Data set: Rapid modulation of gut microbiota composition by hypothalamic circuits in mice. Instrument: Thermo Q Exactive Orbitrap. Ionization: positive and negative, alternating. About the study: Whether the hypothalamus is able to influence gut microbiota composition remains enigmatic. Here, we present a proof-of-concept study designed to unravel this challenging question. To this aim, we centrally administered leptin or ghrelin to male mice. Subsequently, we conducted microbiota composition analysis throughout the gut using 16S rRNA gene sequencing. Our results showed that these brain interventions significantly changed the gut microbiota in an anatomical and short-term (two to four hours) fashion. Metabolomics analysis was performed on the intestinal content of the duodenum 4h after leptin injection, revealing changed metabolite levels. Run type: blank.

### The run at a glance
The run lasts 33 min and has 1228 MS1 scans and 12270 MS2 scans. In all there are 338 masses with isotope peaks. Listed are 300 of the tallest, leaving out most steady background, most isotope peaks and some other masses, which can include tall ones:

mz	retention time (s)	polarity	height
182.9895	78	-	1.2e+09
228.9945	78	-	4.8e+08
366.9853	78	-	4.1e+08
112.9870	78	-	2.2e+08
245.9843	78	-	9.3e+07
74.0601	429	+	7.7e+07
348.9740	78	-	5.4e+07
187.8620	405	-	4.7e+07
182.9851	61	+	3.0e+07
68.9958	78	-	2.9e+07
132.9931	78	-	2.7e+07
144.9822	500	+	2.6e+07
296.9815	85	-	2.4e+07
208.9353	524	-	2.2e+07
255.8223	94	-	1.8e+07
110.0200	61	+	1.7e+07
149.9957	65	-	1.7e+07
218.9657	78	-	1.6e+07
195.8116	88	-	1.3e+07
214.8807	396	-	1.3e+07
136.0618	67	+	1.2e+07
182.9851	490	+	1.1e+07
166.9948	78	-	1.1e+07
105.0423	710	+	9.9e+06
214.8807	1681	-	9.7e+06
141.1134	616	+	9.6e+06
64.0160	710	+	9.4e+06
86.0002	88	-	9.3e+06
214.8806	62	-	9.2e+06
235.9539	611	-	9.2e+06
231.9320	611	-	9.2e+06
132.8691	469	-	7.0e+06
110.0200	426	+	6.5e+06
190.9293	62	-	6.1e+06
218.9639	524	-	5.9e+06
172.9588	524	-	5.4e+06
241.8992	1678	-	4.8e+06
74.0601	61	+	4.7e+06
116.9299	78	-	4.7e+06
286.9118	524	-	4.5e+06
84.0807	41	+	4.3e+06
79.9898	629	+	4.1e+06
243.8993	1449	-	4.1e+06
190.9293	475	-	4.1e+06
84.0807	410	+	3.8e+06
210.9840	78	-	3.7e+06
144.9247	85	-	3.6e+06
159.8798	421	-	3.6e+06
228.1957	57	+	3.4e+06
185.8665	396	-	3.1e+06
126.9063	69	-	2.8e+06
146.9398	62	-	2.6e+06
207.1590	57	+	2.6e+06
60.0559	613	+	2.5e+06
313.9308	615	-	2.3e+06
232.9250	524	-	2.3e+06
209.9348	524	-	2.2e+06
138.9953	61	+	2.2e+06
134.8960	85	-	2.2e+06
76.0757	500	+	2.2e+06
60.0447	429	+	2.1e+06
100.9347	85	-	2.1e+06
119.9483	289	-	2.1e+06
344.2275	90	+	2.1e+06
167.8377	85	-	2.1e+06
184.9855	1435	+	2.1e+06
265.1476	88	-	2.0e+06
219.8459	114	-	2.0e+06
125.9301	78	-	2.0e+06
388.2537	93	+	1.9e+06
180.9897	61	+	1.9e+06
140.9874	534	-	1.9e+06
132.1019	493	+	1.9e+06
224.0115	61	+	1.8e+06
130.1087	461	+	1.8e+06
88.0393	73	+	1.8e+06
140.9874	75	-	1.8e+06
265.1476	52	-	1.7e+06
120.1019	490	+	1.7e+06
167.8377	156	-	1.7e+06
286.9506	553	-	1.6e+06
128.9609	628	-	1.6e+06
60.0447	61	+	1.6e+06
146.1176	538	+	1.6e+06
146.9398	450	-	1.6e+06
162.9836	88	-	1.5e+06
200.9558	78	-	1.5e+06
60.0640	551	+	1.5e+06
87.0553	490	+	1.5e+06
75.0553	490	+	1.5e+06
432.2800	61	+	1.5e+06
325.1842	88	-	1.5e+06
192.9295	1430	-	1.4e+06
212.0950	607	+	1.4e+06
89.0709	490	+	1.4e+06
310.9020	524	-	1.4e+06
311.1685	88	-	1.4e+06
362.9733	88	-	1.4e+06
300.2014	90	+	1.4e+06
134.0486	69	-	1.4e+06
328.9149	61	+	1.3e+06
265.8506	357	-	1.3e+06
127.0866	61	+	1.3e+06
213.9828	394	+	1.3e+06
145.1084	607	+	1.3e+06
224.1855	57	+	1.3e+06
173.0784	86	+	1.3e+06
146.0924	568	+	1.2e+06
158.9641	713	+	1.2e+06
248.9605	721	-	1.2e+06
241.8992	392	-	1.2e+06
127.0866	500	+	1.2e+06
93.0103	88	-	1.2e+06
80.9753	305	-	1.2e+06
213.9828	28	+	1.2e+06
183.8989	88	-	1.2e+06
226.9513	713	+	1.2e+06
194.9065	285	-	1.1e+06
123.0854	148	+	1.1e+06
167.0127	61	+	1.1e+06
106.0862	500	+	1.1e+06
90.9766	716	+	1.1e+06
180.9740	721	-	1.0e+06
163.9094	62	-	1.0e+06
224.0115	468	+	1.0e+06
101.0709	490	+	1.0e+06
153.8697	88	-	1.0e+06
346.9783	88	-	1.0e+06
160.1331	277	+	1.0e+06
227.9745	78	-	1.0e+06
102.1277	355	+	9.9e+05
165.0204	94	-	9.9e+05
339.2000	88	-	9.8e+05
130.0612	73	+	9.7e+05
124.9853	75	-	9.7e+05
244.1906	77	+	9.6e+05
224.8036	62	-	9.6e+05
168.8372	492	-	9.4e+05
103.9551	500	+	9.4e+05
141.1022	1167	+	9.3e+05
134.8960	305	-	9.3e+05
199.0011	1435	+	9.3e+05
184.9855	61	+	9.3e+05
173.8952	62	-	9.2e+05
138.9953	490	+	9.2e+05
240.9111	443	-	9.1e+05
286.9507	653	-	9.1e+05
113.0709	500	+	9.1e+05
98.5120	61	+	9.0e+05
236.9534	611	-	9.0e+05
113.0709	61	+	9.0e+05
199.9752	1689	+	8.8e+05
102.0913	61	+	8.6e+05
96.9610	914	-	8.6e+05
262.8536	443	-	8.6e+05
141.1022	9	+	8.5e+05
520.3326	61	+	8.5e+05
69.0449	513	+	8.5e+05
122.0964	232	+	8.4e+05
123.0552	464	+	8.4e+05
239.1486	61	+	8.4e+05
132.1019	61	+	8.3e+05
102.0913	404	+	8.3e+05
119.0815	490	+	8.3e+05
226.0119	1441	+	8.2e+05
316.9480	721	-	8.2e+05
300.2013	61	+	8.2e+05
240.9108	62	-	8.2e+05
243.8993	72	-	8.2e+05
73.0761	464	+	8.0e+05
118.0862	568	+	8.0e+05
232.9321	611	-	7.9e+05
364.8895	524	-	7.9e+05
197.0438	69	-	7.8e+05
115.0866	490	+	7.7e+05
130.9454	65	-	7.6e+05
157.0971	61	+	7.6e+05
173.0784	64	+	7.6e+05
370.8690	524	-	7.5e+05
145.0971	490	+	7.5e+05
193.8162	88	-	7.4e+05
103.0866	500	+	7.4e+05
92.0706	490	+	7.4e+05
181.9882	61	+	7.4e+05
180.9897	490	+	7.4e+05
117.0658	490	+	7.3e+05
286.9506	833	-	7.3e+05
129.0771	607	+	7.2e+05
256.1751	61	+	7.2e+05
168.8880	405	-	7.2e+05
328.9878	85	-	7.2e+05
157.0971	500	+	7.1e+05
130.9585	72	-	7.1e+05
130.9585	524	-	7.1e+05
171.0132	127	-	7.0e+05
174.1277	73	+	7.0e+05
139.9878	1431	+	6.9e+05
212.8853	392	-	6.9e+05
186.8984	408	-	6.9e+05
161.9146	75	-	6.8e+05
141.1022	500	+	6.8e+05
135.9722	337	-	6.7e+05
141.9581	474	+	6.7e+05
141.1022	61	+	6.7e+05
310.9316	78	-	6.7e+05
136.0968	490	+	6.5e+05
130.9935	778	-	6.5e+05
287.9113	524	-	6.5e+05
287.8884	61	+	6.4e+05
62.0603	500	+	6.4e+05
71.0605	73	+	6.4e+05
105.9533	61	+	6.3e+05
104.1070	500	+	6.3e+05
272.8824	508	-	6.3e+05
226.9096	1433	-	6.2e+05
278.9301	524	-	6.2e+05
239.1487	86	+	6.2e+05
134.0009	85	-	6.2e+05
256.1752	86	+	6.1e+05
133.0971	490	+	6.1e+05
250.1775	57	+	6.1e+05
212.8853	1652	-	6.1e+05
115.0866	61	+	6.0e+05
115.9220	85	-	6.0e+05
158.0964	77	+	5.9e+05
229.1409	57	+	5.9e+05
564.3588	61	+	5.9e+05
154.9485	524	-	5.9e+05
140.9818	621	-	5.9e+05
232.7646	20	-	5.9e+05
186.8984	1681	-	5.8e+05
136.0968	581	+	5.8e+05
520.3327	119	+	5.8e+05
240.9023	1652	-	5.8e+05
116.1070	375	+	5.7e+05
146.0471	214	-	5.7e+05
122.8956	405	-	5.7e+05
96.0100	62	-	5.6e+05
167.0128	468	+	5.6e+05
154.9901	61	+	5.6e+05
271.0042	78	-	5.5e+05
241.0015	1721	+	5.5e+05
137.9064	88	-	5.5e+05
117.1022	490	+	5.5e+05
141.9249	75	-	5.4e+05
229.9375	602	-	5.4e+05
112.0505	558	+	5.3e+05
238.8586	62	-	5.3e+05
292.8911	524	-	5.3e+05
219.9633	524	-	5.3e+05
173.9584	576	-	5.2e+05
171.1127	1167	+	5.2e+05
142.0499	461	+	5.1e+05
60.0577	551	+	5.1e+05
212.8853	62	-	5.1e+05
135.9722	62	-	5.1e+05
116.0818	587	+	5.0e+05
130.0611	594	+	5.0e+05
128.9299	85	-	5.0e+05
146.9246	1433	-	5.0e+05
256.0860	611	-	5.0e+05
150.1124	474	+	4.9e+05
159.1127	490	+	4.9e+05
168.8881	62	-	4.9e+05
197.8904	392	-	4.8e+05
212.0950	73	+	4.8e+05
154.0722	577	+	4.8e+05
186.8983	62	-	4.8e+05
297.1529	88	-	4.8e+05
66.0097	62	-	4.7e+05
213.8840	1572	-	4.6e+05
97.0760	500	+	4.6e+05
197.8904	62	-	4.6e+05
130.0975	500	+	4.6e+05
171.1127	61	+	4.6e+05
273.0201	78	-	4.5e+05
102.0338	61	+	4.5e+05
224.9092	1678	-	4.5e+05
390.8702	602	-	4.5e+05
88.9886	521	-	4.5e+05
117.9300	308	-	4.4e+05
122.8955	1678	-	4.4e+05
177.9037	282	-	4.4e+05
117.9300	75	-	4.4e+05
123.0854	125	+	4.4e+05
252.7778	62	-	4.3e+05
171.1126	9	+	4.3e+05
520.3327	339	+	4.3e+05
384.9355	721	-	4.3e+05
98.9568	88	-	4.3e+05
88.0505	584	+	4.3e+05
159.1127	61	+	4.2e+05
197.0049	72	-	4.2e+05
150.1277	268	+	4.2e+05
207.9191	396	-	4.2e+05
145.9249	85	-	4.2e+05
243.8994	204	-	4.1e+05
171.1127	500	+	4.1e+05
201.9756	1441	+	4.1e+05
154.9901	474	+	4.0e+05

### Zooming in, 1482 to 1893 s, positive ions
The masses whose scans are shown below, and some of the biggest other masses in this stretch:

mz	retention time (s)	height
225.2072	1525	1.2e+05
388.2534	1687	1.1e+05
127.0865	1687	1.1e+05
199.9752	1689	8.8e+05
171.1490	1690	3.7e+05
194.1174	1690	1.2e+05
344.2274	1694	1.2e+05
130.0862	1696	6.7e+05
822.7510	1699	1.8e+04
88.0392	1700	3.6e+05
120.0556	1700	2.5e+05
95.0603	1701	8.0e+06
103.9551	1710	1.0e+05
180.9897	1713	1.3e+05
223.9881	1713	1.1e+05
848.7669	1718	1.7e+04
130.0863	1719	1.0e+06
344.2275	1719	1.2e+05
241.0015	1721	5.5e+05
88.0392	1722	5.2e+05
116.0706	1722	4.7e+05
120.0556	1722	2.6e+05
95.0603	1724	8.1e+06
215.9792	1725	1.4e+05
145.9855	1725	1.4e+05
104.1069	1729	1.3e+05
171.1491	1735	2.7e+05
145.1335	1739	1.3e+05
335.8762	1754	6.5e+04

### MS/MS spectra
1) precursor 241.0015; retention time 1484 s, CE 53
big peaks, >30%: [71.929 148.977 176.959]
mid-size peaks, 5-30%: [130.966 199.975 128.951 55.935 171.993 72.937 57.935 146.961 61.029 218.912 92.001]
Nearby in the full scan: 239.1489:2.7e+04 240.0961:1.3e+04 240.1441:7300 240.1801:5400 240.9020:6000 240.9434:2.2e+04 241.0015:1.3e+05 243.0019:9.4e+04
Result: Reads as inorganic or metal-containing ion. Estimated probability 0.80.

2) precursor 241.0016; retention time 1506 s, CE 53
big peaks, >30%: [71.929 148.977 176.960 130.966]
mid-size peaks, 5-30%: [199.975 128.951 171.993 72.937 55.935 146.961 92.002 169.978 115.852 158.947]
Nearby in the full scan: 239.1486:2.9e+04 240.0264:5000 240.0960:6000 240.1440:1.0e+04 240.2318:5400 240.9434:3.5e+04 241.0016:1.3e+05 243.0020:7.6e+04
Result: Reads as inorganic or metal-containing ion. Estimated probability 0.80.

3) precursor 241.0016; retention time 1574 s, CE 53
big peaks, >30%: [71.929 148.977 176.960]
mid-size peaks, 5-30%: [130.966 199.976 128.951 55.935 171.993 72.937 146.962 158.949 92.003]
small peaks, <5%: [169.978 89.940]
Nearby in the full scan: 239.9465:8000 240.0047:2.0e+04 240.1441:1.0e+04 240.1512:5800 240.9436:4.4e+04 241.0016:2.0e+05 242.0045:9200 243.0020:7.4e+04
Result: Reads as inorganic or metal-containing ion. Estimated probability 0.80.

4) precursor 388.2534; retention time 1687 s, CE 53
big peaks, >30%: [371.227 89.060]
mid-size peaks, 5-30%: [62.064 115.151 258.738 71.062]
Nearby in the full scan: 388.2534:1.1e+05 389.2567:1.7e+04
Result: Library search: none. No formula scored well. Precursor loses NH3 to 371.227.

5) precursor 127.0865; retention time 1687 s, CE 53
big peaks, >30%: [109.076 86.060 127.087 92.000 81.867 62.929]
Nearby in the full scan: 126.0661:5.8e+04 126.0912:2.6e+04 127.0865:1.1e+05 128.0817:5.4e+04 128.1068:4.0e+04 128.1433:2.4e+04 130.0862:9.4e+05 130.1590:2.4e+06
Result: Ion formula C6H11N2O+; adduct and structure open. Estimated probability 0.98.
Peak assignments: 86.060 C4H8NO+ loss of C2H3N; 109.076 C6H9N2+ loss of H2O; 127.087 C6H11N2O+ (precursor)

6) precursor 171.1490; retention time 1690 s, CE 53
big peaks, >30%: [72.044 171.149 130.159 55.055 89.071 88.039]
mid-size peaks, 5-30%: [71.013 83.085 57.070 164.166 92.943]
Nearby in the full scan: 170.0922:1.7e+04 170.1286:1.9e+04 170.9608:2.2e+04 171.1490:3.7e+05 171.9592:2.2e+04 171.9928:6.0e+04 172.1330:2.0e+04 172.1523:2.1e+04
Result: Likely formula C9H18N2O ([M+H]+, ion C9H19N2O+). Estimated probability 0.91.
Ranked candidates for C9H18N2O [M+H]+: 3-Cyclohexyl-1,1-dimethylurea, CN(C)C(=O)NC1CCCCC1 0.43; not listed 0.57
Peak assignments: 55.055 C4H7+; 57.070 C4H9+; 72.044 C3H6NO+ loss of C6H13N; 83.085 C6H11+ loss of C3H8N2O; 89.071 C3H9N2O+ loss of C6H10; 171.149 C9H19N2O+ (precursor)

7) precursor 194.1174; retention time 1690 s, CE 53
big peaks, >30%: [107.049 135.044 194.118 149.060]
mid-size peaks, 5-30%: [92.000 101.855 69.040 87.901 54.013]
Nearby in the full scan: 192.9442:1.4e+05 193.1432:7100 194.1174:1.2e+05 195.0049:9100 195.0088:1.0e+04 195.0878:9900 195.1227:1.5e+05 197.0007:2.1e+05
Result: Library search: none. No formula scored well. Precursor loses C2H7N to 149.060, C3H9N to 135.044.

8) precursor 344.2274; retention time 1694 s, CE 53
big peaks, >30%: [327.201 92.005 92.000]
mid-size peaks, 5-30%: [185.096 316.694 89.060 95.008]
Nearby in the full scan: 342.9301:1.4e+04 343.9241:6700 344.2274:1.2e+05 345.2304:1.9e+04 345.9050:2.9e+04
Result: Tentatively heptaethylene glycol, OCCOCCOCCOCCOCCOCCOCCO (C14H30O8, [M+NH4]+). The call may need more than this one scan. Estimated probability 0.57.
Ranked candidates for C14H30O8 [M+NH4]+: heptaethylene glycol, OCCOCCOCCOCCOCCOCCOCCO 0.57; not listed 0.43
Peak assignments: 89.060 C4H9O2+; 185.096 C13H13O+; 327.201 C14H31O8+ loss of NH3

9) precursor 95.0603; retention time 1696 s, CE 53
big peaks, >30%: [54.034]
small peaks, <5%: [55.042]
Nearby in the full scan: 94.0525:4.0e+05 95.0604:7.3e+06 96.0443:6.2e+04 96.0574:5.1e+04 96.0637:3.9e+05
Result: Ion formula C5H7N2+; adduct and structure open. Estimated probability 1.00.
Peak assignments: 54.034 C3H4N+ loss of C2H3N

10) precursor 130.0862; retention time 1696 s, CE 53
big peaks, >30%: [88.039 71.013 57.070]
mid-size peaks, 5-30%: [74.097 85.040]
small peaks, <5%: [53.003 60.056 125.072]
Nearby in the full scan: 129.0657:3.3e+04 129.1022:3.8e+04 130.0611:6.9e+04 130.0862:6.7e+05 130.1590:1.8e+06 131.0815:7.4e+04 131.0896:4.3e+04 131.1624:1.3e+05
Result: Likely formula C6H11NO2 ([M+H]+, ion C6H12NO2+). Estimated probability 0.94.
Ranked candidates for C6H11NO2 [M+H]+: CC(C)NC(=O)C=CO (in silico) 0.09; 3-propoxyprop-2-enamide, CCCOC=CC(N)=O 0.03; 3-hydroxy-N-propylprop-2-enamide, CCCNC(=O)C=CO 0.03; not listed 0.85
Peak assignments: 53.003 C3HO+; 57.070 C4H9+ loss of C2H3NO2; 71.013 C3H3O2+ loss of C3H9N; 74.097 C4H12N+ loss of C2O2; 88.039 C3H6NO2+ loss of C3H6

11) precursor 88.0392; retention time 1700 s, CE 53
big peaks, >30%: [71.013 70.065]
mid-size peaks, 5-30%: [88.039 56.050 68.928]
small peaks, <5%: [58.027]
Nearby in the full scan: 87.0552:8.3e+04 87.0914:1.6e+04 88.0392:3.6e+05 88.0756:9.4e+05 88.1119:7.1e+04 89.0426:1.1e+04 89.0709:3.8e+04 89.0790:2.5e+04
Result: Ion formula C3H6NO2+; adduct and structure open. Estimated probability 1.00.
Peak assignments: 71.013 C3H3O2+ loss of NH3; 88.039 C3H6NO2+ (precursor)

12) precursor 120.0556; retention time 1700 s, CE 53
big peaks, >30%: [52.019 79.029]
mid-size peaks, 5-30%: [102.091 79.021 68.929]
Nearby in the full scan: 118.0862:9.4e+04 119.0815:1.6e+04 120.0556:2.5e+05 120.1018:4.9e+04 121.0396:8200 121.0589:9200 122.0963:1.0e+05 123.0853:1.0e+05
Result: Ion formula C6H6N3+; adduct and structure open. Estimated probability 1.00.
Peak assignments: 52.019 C3H2N+ loss of C3H4N2; 79.029 C4H3N2+ loss of C2H3N

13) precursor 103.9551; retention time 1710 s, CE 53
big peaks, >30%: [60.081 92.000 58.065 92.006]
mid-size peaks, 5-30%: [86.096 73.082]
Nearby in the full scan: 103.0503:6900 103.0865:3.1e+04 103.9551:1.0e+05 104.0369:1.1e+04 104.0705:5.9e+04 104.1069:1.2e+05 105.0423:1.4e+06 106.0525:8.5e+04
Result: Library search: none. No formula scored well. The spectrum may be mixed.

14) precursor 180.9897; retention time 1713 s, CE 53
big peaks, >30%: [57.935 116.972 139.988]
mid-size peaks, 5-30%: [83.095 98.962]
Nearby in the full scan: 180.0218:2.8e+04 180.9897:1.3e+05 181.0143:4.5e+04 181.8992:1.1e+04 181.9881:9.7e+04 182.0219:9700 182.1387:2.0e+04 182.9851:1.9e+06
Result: Reads as inorganic or metal-containing ion. Estimated probability 0.80.

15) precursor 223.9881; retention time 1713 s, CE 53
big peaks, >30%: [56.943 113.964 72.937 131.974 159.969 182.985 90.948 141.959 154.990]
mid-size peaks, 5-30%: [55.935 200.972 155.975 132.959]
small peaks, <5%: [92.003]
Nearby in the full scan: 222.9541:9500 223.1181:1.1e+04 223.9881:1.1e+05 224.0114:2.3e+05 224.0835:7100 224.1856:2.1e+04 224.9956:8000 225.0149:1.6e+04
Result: Reads as inorganic or metal-containing ion. Estimated probability 0.80. The spectrum may be mixed.

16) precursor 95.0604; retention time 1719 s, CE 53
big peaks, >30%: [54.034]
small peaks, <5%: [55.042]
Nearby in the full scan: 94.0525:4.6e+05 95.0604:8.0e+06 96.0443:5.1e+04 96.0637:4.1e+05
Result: Ion formula C5H7N2+; adduct and structure open. Estimated probability 1.00.
Peak assignments: 54.034 C3H4N+ loss of C2H3N

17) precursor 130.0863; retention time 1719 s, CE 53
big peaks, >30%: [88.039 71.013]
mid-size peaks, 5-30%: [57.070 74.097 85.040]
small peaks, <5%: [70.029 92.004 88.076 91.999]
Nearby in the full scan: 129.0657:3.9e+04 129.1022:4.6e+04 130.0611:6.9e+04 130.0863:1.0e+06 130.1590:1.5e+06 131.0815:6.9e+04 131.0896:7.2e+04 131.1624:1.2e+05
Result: Likely formula C6H11NO2 ([M+H]+, ion C6H12NO2+). Estimated probability 0.95.
Ranked candidates for C6H11NO2 [M+H]+: CC(C)NC(=O)C=CO (in silico) 0.09; 3-propoxyprop-2-enamide, CCCOC=CC(N)=O 0.03; 3-hydroxy-N-propylprop-2-enamide, CCCNC(=O)C=CO 0.03; not listed 0.85
Peak assignments: 57.070 C4H9+ loss of C2H3NO2; 71.013 C3H3O2+ loss of C3H9N; 74.097 C4H12N+ loss of C2O2; 88.039 C3H6NO2+ loss of C3H6

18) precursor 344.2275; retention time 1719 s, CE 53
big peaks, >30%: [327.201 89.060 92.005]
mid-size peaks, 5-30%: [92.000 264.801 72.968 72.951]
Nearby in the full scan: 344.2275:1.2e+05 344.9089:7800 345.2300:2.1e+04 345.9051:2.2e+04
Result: Tentatively heptaethylene glycol, OCCOCCOCCOCCOCCOCCOCCO (C14H30O8, [M+NH4]+). The call may need more than this one scan. Estimated probability 0.61.
Ranked candidates for C14H30O8 [M+NH4]+: heptaethylene glycol, OCCOCCOCCOCCOCCOCCOCCO 0.61; not listed 0.39
Peak assignments: 89.060 C4H9O2+; 327.201 C14H31O8+ loss of NH3

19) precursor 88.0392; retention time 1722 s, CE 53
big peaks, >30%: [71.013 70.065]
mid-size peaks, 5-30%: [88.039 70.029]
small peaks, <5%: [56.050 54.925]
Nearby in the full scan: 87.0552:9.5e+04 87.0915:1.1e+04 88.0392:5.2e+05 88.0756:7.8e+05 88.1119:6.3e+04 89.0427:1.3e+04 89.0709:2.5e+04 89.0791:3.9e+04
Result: Ion formula C3H6NO2+; adduct and structure open. Estimated probability 1.00.
Peak assignments: 70.029 C3H4NO+ loss of H2O; 71.013 C3H3O2+ loss of NH3; 88.039 C3H6NO2+ (precursor)

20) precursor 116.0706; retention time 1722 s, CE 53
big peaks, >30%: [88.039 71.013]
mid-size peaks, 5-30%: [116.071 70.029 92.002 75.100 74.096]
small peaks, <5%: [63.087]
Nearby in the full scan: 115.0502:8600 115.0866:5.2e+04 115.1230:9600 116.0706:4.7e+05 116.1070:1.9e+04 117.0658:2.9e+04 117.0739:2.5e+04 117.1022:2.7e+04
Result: Likely formula C5H9NO2 ([M+H]+, ion C5H10NO2+). Estimated probability 0.90.
Ranked candidates for C5H9NO2 [M+H]+: 3-ethoxyprop-2-enamide, CCOC=CC(N)=O 0.10; not listed 0.90
Peak assignments: 70.029 C3H4NO+ loss of C2H6O; 71.013 C3H3O2+ loss of C2H7N; 88.039 C3H6NO2+ loss of C2H4; 116.071 C5H10NO2+ (precursor)

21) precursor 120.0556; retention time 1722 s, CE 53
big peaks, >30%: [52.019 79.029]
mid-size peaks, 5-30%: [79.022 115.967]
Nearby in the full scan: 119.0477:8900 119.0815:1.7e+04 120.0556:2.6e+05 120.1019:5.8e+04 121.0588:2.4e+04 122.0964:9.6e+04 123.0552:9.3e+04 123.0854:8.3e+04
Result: Ion formula C6H6N3+; adduct and structure open. Estimated probability 1.00.
Peak assignments: 52.019 C3H2N+ loss of C3H4N2; 79.029 C4H3N2+ loss of C2H3N

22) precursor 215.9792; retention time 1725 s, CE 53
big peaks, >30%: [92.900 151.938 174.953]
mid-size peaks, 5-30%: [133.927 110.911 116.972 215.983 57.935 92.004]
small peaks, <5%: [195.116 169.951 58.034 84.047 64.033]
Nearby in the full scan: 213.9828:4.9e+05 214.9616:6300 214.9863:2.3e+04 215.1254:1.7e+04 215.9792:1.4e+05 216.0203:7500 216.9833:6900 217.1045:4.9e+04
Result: Reads as inorganic or metal-containing ion. Estimated probability 0.80.

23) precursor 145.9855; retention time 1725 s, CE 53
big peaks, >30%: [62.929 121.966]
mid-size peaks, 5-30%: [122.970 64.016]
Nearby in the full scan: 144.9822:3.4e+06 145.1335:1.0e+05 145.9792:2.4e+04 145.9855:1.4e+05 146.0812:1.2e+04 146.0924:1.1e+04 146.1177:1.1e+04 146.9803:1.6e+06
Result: Reads as inorganic or metal-containing ion. Estimated probability 0.80.

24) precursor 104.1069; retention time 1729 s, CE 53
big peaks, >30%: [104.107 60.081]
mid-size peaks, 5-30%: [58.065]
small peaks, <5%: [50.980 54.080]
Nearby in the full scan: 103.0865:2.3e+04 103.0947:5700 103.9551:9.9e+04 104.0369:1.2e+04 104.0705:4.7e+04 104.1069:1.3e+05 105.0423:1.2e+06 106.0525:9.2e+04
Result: Ion formula C5H14NO+; adduct and structure open. Estimated probability 1.00. Likely class: Organonitrogen compounds.
Peak assignments: 58.065 C3H8N+ loss of C2H6O; 60.081 C3H10N+ loss of C2H4O; 104.107 C5H14NO+ (precursor)

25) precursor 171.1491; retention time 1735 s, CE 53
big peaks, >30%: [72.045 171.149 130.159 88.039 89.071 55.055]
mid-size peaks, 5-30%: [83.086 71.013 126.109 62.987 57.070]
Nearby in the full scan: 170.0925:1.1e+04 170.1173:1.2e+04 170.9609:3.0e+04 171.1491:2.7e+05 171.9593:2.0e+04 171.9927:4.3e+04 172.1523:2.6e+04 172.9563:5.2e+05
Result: Likely formula C9H18N2O ([M+H]+, ion C9H19N2O+). Estimated probability 0.91.
Ranked candidates for C9H18N2O [M+H]+: 3-Cyclohexyl-1,1-dimethylurea, CN(C)C(=O)NC1CCCCC1 0.26; not listed 0.74
Peak assignments: 55.055 C4H7+; 57.070 C4H9+; 72.045 C3H6NO+ loss of C6H13N; 83.086 C6H11+ loss of C3H8N2O; 89.071 C3H9N2O+ loss of C6H10; 171.149 C9H19N2O+ (precursor)

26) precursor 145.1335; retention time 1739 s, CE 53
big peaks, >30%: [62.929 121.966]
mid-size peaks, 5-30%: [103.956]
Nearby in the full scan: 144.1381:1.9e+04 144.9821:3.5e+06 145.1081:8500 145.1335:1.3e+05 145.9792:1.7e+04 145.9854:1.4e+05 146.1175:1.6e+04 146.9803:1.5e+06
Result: Ion formula C7H17N2O+; adduct and structure open. This ion alone may not settle the call. Some main peaks are unassigned, so the spectrum may be mixed. The spectrum may be mixed.

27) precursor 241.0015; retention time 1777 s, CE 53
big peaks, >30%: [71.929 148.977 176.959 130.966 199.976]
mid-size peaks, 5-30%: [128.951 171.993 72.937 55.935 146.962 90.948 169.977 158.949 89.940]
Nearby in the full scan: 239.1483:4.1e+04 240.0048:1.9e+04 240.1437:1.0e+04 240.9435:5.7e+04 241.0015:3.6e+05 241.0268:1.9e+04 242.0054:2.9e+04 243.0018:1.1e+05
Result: Reads as inorganic or metal-containing ion. Estimated probability 0.80.

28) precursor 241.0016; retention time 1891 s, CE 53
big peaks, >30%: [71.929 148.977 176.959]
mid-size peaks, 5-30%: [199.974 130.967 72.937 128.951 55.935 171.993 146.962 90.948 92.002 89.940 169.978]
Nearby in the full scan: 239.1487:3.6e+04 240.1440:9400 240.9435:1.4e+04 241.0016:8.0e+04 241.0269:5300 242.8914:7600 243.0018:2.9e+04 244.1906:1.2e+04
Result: Reads as inorganic or metal-containing ion. Estimated probability 0.80.

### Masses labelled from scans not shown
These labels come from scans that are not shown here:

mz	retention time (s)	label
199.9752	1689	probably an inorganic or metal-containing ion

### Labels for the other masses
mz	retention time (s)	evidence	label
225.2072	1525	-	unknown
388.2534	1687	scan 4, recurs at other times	unknown (perhaps background, or a peak's tail)
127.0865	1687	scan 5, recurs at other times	C6H11N2O+ (perhaps background, or a peak's tail)
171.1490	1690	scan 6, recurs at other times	probably C9H18N2O [M+H]+ (perhaps background, or a peak's tail)
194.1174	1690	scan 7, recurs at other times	unknown (perhaps background, or a peak's tail)
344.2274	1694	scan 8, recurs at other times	tentatively heptaethylene glycol, C14H30O8 [M+NH4]+, usually a lab contaminant (perhaps background, or a peak's tail)
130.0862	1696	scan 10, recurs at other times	probably C6H11NO2 [M+H]+ (perhaps background, or a peak's tail)
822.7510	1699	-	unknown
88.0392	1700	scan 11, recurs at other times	C3H6NO2+ (perhaps background, or a peak's tail)
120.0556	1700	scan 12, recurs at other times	C6H6N3+ (perhaps background, or a peak's tail)
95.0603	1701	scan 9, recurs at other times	C5H7N2+ (perhaps background, or a peak's tail)
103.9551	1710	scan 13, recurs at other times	unknown (perhaps background, or a peak's tail)
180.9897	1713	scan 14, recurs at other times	probably an inorganic or metal-containing ion (perhaps background, or a peak's tail)
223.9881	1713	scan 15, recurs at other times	probably an inorganic or metal-containing ion (perhaps background, or a peak's tail)
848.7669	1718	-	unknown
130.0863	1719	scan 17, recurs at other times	probably C6H11NO2 [M+H]+ (perhaps background, or a peak's tail)
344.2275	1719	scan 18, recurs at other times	tentatively heptaethylene glycol, C14H30O8 [M+NH4]+, usually a lab contaminant (perhaps background, or a peak's tail)
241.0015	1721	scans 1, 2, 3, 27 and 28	probably an inorganic or metal-containing ion
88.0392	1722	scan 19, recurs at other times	C3H6NO2+ (perhaps background, or a peak's tail)
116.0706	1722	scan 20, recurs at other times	probably C5H9NO2 [M+H]+ (perhaps background, or a peak's tail)
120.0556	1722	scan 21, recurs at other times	C6H6N3+ (perhaps background, or a peak's tail)
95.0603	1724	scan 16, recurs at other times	C5H7N2+ (perhaps background, or a peak's tail)
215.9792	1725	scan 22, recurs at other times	probably an inorganic or metal-containing ion (perhaps background, or a peak's tail)
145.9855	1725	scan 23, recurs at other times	probably an inorganic or metal-containing ion (perhaps background, or a peak's tail)
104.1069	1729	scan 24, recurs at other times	C5H14NO+ (perhaps background, or a peak's tail)
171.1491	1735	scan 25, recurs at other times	probably C9H18N2O [M+H]+ (perhaps background, or a peak's tail)
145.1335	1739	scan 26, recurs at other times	probably C7H17N2O+ (the spectrum may be mixed) (perhaps background, or a peak's tail)
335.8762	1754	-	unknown